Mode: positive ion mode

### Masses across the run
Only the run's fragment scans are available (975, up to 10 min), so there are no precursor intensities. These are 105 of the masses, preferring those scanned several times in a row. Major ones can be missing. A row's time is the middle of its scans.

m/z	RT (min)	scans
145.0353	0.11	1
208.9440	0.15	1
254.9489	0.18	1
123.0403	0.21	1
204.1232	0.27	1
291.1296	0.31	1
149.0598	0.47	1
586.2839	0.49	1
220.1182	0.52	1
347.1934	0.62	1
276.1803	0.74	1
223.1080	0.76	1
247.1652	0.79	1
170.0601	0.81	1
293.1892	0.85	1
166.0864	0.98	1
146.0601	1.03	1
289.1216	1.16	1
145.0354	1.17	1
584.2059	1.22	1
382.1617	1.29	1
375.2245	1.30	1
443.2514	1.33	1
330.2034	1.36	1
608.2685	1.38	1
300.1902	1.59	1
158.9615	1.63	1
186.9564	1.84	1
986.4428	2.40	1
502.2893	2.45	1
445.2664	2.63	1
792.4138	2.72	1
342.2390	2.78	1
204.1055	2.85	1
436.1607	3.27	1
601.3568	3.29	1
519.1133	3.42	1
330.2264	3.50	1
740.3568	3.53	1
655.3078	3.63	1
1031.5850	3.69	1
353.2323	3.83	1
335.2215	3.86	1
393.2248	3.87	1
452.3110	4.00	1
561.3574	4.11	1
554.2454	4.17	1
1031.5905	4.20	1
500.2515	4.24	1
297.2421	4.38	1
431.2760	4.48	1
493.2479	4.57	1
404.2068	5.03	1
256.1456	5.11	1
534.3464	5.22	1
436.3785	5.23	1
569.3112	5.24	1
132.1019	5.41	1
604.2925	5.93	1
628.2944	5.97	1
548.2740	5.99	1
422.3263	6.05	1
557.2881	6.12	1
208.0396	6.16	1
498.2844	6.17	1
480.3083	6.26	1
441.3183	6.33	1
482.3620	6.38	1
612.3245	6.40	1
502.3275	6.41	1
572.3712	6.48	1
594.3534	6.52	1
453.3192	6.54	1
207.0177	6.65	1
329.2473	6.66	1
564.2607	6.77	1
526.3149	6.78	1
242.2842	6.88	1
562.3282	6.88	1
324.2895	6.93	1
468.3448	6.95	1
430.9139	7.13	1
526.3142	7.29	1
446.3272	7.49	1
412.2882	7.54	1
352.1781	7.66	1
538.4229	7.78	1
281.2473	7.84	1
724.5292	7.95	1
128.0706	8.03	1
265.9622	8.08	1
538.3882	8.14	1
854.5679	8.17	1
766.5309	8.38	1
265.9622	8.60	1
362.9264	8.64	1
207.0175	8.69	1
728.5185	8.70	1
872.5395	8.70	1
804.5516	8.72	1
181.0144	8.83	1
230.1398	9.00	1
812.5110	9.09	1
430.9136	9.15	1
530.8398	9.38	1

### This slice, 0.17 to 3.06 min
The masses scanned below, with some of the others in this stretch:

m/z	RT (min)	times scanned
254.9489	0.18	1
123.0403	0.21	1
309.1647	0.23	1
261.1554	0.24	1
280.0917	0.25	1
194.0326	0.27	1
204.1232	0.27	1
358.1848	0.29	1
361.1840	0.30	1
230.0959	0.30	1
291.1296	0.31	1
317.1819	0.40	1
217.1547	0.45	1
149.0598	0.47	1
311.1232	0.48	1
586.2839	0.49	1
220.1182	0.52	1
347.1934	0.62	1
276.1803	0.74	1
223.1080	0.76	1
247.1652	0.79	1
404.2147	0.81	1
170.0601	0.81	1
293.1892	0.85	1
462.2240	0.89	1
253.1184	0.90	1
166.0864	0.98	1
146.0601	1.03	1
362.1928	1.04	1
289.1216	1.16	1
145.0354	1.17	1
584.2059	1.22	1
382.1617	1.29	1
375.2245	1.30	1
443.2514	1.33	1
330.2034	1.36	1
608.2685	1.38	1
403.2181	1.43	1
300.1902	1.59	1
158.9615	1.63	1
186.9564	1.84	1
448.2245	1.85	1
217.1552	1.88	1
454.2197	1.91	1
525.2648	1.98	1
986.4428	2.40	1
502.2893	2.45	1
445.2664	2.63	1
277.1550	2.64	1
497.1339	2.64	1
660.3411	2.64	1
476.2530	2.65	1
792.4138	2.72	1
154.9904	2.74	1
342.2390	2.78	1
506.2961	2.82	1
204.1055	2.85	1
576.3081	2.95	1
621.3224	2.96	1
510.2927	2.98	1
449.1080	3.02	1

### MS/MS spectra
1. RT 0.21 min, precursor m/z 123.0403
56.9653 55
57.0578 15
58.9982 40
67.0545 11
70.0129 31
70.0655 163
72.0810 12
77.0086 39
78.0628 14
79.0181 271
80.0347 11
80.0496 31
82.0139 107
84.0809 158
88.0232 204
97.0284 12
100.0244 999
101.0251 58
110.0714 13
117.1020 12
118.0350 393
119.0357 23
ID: Likely magnesium adduct ion: MgC4H7N2O+. Estimated probability 0.70.

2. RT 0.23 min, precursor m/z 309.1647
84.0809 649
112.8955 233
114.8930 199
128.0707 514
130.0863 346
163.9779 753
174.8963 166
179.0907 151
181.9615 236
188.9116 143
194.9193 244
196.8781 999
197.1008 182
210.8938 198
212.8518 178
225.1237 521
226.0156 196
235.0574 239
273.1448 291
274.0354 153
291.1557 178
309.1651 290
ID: Best ion formula, uncertain: C12H25N2O7+. Some main peaks are unassigned, so the spectrum may be mixed.

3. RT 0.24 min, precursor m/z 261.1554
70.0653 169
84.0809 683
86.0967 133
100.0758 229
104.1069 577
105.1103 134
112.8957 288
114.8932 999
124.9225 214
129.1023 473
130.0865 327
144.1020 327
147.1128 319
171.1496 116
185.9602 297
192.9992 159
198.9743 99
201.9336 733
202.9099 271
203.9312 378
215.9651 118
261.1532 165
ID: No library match. Formula: undetermined. Fragments with one fitting formula: 147.1128 C6H15N2O2+, 144.1020 C7H14NO2+, 130.0865 C6H12NO2+, 129.1023 C6H13N2O+, 104.1069 C5H14NO+, 100.0758 C5H10NO+, 86.0967 C5H12N+, 84.0809 C5H10N+, 70.0653 C4H8N+. Often a marker: 104.1069 (choline), 84.0809 (lysine or pipecolate immonium), 70.0653 (proline immonium); isomers are possible.

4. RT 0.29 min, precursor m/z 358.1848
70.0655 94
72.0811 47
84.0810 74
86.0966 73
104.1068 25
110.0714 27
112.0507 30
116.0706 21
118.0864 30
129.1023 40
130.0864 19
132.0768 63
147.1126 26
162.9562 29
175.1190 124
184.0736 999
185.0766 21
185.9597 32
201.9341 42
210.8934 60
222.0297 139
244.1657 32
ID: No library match. Formula: undetermined. Fragments with one fitting formula: 86.0966 C5H12N+, 84.0810 C5H10N+, 70.0655 C4H8N+.

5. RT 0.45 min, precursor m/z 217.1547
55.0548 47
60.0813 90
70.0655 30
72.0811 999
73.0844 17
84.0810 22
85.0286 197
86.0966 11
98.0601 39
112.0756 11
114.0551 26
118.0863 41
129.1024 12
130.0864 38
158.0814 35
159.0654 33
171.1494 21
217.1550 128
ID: Likely formula C10H20N2O3 ([M+H]+, ion C10H21N2O3+). Estimated probability 0.98.
Structure candidates for C10H20N2O3 [M+H]+, most likely first: Valylvaline, CC(C)C(N)C(=O)NC(C(=O)O)C(C)C: 0.18; 2-(2-aminopentanoylamino)-3-methylbutanoic acid, CCCC(N)C(=O)NC(C(=O)O)C(C)C: 0.04; not listed: 0.78
Fragment ions: 217.1550 precursor; 118.0863 C5H12NO2+ (loss of C5H9NO); 85.0286 C4H5O2+; 72.0811 C4H10N+; 60.0813 C3H10N+; 55.0548 C4H7+

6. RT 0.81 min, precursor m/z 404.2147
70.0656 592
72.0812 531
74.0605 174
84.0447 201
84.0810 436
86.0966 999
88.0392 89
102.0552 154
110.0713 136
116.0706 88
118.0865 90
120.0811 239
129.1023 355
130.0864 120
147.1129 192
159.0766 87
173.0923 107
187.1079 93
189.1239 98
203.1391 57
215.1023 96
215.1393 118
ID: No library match. Candidate ion formulas, none certain: C16H30N5O7+ 0.11. Fragments with one fitting formula: 173.0923 C7H13N2O3+, 159.0766 C6H11N2O3+, 147.1129 C6H15N2O2+, 130.0864 C6H12NO2+, 129.1023 C6H13N2O+, 120.0811 C8H10N+, 118.0865 C5H12NO2+, 116.0706 C5H10NO2+, 110.0713 C5H8N3+, 102.0552 C4H8NO2+, 88.0392 C3H6NO2+, 86.0966 C5H12N+, 84.0810 C5H10N+, 84.0447 C4H6NO+, 74.0605 C3H8NO+, 72.0812 C4H10N+, 70.0656 C4H8N+. Often a marker: 120.0811 (phenylalanine immonium), 86.0966 (leucine or isoleucine immonium), 84.0810 (lysine or pipecolate immonium); isomers are possible.

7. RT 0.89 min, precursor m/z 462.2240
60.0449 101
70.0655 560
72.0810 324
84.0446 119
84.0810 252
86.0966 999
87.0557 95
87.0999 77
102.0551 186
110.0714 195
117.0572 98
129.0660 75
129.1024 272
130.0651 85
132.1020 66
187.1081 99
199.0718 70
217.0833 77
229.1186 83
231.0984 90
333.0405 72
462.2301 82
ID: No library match. Candidate ion formulas, none certain: C23H32N3O7+ 0.56. The first would be C23H31N3O7 as [M+H]+. Under C23H32N3O7+: assigned product ions: 231.0984 C9H15N2O5+, 229.1186 C10H17N2O4+, 199.0718 C8H11N2O4+, 187.1081 C8H15N2O3+, 132.1020 C6H14NO2+, 130.0651 C9H8N+, 129.1024 C6H13N2O+, 129.0660 C5H9N2O2+, 110.0714 C5H8N3+, 102.0551 C4H8NO2+, 87.0557 C3H7N2O+, 86.0966 C5H12N+, 84.0810 C5H10N+, 84.0446 C4H6NO+, 72.0810 C4H10N+, 70.0655 C4H8N+, 60.0449 C2H6NO+.

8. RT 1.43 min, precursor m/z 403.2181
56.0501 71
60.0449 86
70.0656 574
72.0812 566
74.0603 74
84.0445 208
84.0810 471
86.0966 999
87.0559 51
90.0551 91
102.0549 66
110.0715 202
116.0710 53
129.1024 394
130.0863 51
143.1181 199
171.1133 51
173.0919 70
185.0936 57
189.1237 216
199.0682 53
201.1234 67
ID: Likely formula C17H30N4O7 ([M+H]+, ion C17H31N4O7+). This scan alone may not settle the call. Estimated probability 0.73.
Fragment ions: 201.1234 C9H17N2O3+; 189.1237 C8H17N2O3+; 173.0919 C7H13N2O3+; 171.1133 C8H15N2O2+; 143.1181 C7H15N2O+; 130.0863 C6H12NO2+; 129.1024 C6H13N2O+; 116.0710 C5H10NO2+; 110.0715 C5H8N3+; 102.0549 C4H8NO2+; 90.0551 C3H8NO2+; 87.0559 C3H7N2O+; 86.0966 C5H12N+; 84.0810 C5H10N+; 84.0445 C4H6NO+; 74.0603 C3H8NO+; 72.0812 C4H10N+; 70.0656 C4H8N+; 60.0449 C2H6NO+; 56.0501 C3H6N+

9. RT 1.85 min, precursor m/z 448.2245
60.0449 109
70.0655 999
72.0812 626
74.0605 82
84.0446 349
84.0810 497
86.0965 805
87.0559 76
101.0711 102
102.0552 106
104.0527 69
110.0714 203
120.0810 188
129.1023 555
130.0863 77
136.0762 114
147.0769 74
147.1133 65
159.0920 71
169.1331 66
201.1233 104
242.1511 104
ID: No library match. Formula: undetermined. Fragments with one fitting formula: 159.0920 C10H11N2+, 147.1133 C6H15N2O2+, 147.0769 C5H11N2O3+, 136.0762 C8H10NO+, 130.0863 C6H12NO2+, 129.1023 C6H13N2O+, 120.0810 C8H10N+, 110.0714 C5H8N3+, 102.0552 C4H8NO2+, 101.0711 C4H9N2O+, 87.0559 C3H7N2O+, 86.0965 C5H12N+, 84.0810 C5H10N+, 84.0446 C4H6NO+, 74.0605 C3H8NO+, 72.0812 C4H10N+, 70.0655 C4H8N+, 60.0449 C2H6NO+. Often a marker: 120.0810 (phenylalanine immonium), 110.0714 (histidine immonium), 86.0965 (leucine or isoleucine immonium); isomers are possible.

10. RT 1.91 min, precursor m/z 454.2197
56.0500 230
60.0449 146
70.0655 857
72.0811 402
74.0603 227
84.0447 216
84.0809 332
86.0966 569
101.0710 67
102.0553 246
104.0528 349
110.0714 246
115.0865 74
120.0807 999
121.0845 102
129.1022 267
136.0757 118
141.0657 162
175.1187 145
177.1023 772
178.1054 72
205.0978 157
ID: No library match. Candidate ion formulas, none certain: C22H36N3O3S2+ 0.18. Fragments with one fitting formula: 141.0657 C6H9N2O2+, 136.0757 C8H10NO+, 129.1022 C6H13N2O+, 120.0807 C8H10N+, 115.0865 C5H11N2O+, 110.0714 C5H8N3+, 102.0553 C4H8NO2+, 101.0710 C4H9N2O+, 86.0966 C5H12N+, 84.0809 C5H10N+, 84.0447 C4H6NO+, 74.0603 C3H8NO+, 72.0811 C4H10N+, 70.0655 C4H8N+, 60.0449 C2H6NO+, 56.0500 C3H6N+. Often a marker: 120.0807 (phenylalanine immonium), 110.0714 (histidine immonium), 86.0966 (leucine or isoleucine immonium); isomers are possible.

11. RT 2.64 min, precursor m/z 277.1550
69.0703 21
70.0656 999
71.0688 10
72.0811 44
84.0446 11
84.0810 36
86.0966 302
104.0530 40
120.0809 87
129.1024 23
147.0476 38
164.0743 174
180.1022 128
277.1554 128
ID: Likely COC(=O)C(Cc1ccccc1)NC(=O)C1CCCN1 or a close isomer (C15H20N2O3, [M+H]+). Estimated probability 0.74. Likely class: Carboxylic acids and derivatives.
Fragment ions: 277.1554 precursor; 180.1022 C10H14NO2+ (loss of C5H7NO); 120.0809 C8H10N+; 86.0966 C5H12N+; 72.0811 C4H10N+; 70.0656 C4H8N+

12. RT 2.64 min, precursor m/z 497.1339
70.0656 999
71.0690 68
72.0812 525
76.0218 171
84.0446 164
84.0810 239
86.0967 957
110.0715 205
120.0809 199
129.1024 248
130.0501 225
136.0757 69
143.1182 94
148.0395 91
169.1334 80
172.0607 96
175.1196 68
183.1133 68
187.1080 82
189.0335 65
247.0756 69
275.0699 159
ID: Likely formula C20H24N4O9S ([M+H]+, ion C20H25N4O9S+). Estimated probability 0.78.
Structure candidates for C20H24N4O9S [M+H]+, most likely first: CC(=O)NC(CCC(=O)NC(CSC(=O)c1ccccc1NC=O)C(=O)NCC(=O)O)C(=O)O (in silico): 0.17; not listed: 0.83
Fragment ions: 187.1080 C8H15N2O3+; 183.1133 C9H15N2O2+; 175.1196 C6H15N4O2+; 172.0607 C7H10NO4+; 169.1334 C9H17N2O+; 148.0395 C8H6NO2+; 143.1182 C7H15N2O+; 136.0757 C8H10NO+; 130.0501 C5H8NO3+; 129.1024 C6H13N2O+; 120.0809 C8H10N+; 110.0715 C5H8N3+; 86.0967 C5H12N+; 84.0810 C5H10N+; 84.0446 C4H6NO+; 76.0218 C2H6NS+; 72.0812 C4H10N+; 70.0656 C4H8N+

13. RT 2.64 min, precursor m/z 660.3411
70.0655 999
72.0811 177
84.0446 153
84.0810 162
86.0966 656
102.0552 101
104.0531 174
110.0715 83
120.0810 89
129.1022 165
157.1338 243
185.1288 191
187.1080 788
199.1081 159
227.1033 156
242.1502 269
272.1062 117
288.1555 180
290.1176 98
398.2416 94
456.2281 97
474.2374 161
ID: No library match. Formula: undetermined. Fragments with one fitting formula: 157.1338 C8H17N2O+, 129.1022 C6H13N2O+, 120.0810 C8H10N+, 110.0715 C5H8N3+, 102.0552 C4H8NO2+, 86.0966 C5H12N+, 84.0810 C5H10N+, 84.0446 C4H6NO+, 72.0811 C4H10N+, 70.0655 C4H8N+. Often a marker: 86.0966 (leucine or isoleucine immonium), 84.0810 (lysine or pipecolate immonium), 84.0446 (glutamate or glutamine fragment); isomers are possible.

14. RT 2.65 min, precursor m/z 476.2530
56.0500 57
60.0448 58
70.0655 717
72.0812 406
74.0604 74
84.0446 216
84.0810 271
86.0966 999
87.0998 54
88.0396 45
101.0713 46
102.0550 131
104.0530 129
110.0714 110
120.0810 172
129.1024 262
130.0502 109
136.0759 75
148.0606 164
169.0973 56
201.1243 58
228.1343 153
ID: Best ion formula, uncertain: C20H38N5O6S+. Estimated probability 0.55.
Fragment ions: 228.1343 C10H18N3O3+; 201.1243 C9H17N2O3+; 169.0973 C8H13N2O2+; 148.0606 C5H10NO4+; 136.0759 C8H10NO+; 130.0502 C5H8NO3+; 129.1024 C6H13N2O+; 120.0810 C8H10N+; 110.0714 C5H8N3+; 104.0530 C4H10NS+; 102.0550 C4H8NO2+; 101.0713 C4H9N2O+; 88.0396 C3H6NO2+; 86.0966 C5H12N+; 84.0810 C5H10N+; 84.0446 C4H6NO+; 74.0604 C3H8NO+; 72.0812 C4H10N+; 70.0655 C4H8N+; 60.0448 C2H6NO+; 56.0500 C3H6N+

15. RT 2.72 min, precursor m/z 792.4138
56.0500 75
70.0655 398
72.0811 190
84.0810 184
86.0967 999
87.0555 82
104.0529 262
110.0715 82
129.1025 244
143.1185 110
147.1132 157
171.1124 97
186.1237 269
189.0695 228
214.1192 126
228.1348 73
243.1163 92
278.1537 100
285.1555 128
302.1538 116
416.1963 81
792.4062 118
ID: Best ion formula, uncertain: C33H62N9O9S2+. Estimated probability 0.71.
Fragment ions: 792.4062 precursor; 186.1237 C8H16N3O2+; 171.1124 C8H15N2O2+; 147.1132 C6H15N2O2+; 143.1185 C7H15N2O+; 129.1025 C6H13N2O+; 110.0715 C5H8N3+; 104.0529 C4H10NS+; 87.0555 C3H7N2O+; 86.0967 C5H12N+; 84.0810 C5H10N+; 72.0811 C4H10N+; 70.0655 C4H8N+; 56.0500 C3H6N+

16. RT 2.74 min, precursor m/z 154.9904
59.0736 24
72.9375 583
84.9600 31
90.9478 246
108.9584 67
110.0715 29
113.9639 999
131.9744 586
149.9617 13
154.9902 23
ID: Likely inorganic or metal-containing ion. Estimated probability 0.80.

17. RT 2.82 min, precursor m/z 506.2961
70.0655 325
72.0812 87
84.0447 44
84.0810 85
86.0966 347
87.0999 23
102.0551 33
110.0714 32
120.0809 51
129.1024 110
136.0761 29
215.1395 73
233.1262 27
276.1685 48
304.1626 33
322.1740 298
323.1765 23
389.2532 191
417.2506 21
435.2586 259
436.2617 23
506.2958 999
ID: Best ion formula, uncertain: C23H41N5NaO6+. Estimated probability 0.65.
Structure candidates for C23H41N5O6 [M+Na]+, most likely first: CC(C)CC(N)C(=O)N1CCCC1C(=O)NC(C)C(=O)NC(CC(C)C)C(=O)NC(C)C(=O)O (in silico): 0.04; CCC(C)C(N)C(=O)N1CCCC1C(=O)NC(C)C(=O)NC(C(=O)NC(C)C(=O)O)C(C)CC (in silico): 0.03; CCC(C)C(NC(=O)C(C)NC(=O)C1CCCN1C(=O)C(N)CC(C)C)C(=O)NC(C)C(=O)O (in silico): 0.03; not listed: 0.90
Fragment ions: 506.2958 precursor; 435.2586 C20H36N4NaO5+ (loss of C3H5NO); 417.2506 C22H33N4O4+; 389.2532 C19H34N4NaO3+; 322.1740 C14H25N3NaO4+; 276.1685 C13H23N3NaO2+; 233.1262 C11H18N2NaO2+; 215.1395 C10H19N2O3+; 136.0761 C8H10NO+; 129.1024 C6H13N2O+; 120.0809 C8H10N+; 110.0714 C5H8N3+; 102.0551 C4H8NO2+; 86.0966 C5H12N+; 84.0810 C5H10N+; 84.0447 C4H6NO+; 72.0812 C4H10N+; 70.0655 C4H8N+

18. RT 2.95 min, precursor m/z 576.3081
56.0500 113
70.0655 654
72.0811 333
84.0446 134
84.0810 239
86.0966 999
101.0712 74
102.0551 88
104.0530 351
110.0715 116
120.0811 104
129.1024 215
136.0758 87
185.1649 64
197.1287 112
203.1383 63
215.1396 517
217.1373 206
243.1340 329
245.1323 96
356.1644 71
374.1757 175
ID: Best ion formula, uncertain: C25H46N5O8S+. Estimated probability 0.75.
Fragment ions: 374.1757 C16H28N3O5S+; 356.1644 C16H26N3O4S+; 243.1340 C11H19N2O4+; 217.1373 C10H21N2OS+; 215.1396 C10H19N2O3+; 197.1287 C10H17N2O2+; 185.1649 C10H21N2O+; 136.0758 C8H10NO+; 129.1024 C6H13N2O+; 120.0811 C8H10N+; 110.0715 C5H8N3+; 104.0530 C4H10NS+; 102.0551 C4H8NO2+; 101.0712 C4H9N2O+; 86.0966 C5H12N+; 84.0810 C5H10N+; 84.0446 C4H6NO+; 72.0811 C4H10N+; 70.0655 C4H8N+; 56.0500 C3H6N+

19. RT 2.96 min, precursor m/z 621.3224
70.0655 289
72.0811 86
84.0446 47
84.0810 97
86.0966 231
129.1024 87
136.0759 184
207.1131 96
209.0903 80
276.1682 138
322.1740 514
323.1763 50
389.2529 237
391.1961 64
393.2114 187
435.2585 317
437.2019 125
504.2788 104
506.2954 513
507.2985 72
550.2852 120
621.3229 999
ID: Likely formula C27H46N6O9 ([M+Na]+, ion C27H46N6NaO9+). Estimated probability 0.89.
Fragment ions: 621.3229 precursor; 550.2852 C24H41N5NaO8+ (loss of C3H5NO); 506.2954 C23H41N5NaO6+; 504.2788 C23H39N5NaO6+; 322.1740 C14H25N3NaO4+; 276.1682 C13H23N3NaO2+; 209.0903 C8H14N2NaO3+; 207.1131 C11H15N2O2+; 136.0759 C8H10NO+; 129.1024 C6H13N2O+; 86.0966 C5H12N+; 84.0810 C5H10N+; 84.0446 C4H6NO+; 72.0811 C4H10N+; 70.0655 C4H8N+

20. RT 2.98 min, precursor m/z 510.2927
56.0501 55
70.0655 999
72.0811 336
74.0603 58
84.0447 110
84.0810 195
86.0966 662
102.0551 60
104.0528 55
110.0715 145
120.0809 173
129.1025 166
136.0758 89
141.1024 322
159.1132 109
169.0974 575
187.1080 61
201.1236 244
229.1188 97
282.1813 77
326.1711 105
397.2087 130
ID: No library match. Candidate ion formulas, none certain: C24H40N5O7+ 0.23. Fragments with one fitting formula: 169.0974 C8H13N2O2+, 159.1132 C7H15N2O2+, 141.1024 C7H13N2O+, 136.0758 C8H10NO+, 129.1025 C6H13N2O+, 120.0809 C8H10N+, 110.0715 C5H8N3+, 102.0551 C4H8NO2+, 86.0966 C5H12N+, 84.0810 C5H10N+, 84.0447 C4H6NO+, 74.0603 C3H8NO+, 72.0811 C4H10N+, 70.0655 C4H8N+, 56.0501 C3H6N+. Often a marker: 120.0809 (phenylalanine immonium), 86.0966 (leucine or isoleucine immonium), 84.0810 (lysine or pipecolate immonium); isomers are possible.

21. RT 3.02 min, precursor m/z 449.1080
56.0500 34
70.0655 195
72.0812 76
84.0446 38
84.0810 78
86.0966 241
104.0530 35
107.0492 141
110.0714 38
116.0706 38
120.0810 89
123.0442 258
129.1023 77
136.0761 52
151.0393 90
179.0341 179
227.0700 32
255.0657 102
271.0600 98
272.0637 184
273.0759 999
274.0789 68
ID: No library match. Formula: undetermined. Mass differences fit C6H8O6 to 273.0759. Fragments with one fitting formula: 136.0761 C8H10NO+, 129.1023 C6H13N2O+, 123.0442 C7H7O2+, 120.0810 C8H10N+, 107.0492 C7H7O+, 86.0966 C5H12N+, 84.0810 C5H10N+, 72.0812 C4H10N+, 70.0655 C4H8N+. Often a marker: 86.0966 (leucine or isoleucine immonium), 70.0655 (proline immonium); isomers are possible.

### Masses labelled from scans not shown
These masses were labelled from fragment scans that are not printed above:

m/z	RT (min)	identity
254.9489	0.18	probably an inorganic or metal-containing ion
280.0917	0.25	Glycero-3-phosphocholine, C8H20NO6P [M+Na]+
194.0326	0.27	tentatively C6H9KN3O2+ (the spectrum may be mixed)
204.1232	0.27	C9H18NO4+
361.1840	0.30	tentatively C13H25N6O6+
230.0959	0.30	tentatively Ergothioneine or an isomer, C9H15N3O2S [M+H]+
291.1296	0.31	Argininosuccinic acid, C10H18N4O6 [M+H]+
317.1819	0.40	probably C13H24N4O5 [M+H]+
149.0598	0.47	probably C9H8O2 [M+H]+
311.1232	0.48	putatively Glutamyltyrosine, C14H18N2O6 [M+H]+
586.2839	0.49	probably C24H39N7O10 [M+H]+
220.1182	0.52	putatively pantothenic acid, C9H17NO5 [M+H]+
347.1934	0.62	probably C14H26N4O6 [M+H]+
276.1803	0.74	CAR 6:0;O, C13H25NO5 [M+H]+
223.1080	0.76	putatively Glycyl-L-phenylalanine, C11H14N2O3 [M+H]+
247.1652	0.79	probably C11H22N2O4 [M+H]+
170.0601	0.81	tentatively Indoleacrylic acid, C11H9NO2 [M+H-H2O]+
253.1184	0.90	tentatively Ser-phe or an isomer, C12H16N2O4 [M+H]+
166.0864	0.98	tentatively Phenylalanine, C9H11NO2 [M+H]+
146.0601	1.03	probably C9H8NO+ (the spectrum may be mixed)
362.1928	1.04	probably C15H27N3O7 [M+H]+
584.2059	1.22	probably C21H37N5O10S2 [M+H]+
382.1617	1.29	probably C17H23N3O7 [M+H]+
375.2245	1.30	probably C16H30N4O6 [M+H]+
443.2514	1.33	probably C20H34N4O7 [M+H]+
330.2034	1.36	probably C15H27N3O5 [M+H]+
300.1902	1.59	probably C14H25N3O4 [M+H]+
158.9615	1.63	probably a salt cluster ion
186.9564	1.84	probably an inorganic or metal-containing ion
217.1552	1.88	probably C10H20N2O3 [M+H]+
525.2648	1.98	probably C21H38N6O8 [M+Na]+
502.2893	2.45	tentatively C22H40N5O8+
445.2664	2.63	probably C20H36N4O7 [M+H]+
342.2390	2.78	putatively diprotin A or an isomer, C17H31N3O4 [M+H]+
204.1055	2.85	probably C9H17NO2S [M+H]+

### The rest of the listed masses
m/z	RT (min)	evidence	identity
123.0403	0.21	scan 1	probably a magnesium adduct ion
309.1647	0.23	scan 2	tentatively C12H25N2O7+ (the spectrum may be mixed)
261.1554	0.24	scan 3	unlabelled
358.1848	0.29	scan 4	unlabelled
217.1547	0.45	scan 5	probably C10H20N2O3 [M+H]+
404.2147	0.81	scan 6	unlabelled
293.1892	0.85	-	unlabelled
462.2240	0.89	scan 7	unlabelled
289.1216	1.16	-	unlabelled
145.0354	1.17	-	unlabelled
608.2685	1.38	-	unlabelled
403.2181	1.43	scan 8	probably C17H30N4O7 [M+H]+
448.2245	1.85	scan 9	unlabelled
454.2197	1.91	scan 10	unlabelled
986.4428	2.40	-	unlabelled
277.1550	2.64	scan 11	likely COC(=O)C(Cc1ccccc1)NC(=O)C1CCCN1 or an isomer, C15H20N2O3 [M+H]+
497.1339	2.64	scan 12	probably C20H24N4O9S [M+H]+
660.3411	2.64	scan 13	unlabelled
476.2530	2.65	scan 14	tentatively C20H38N5O6S+
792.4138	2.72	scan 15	tentatively C33H62N9O9S2+
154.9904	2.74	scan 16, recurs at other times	probably an inorganic or metal-containing ion (perhaps background, or a peak's tail)
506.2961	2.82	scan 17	tentatively C23H41N5NaO6+
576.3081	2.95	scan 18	tentatively C25H46N5O8S+
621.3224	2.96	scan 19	probably C27H46N6O9 [M+Na]+
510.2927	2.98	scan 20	unlabelled
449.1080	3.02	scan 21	unlabelled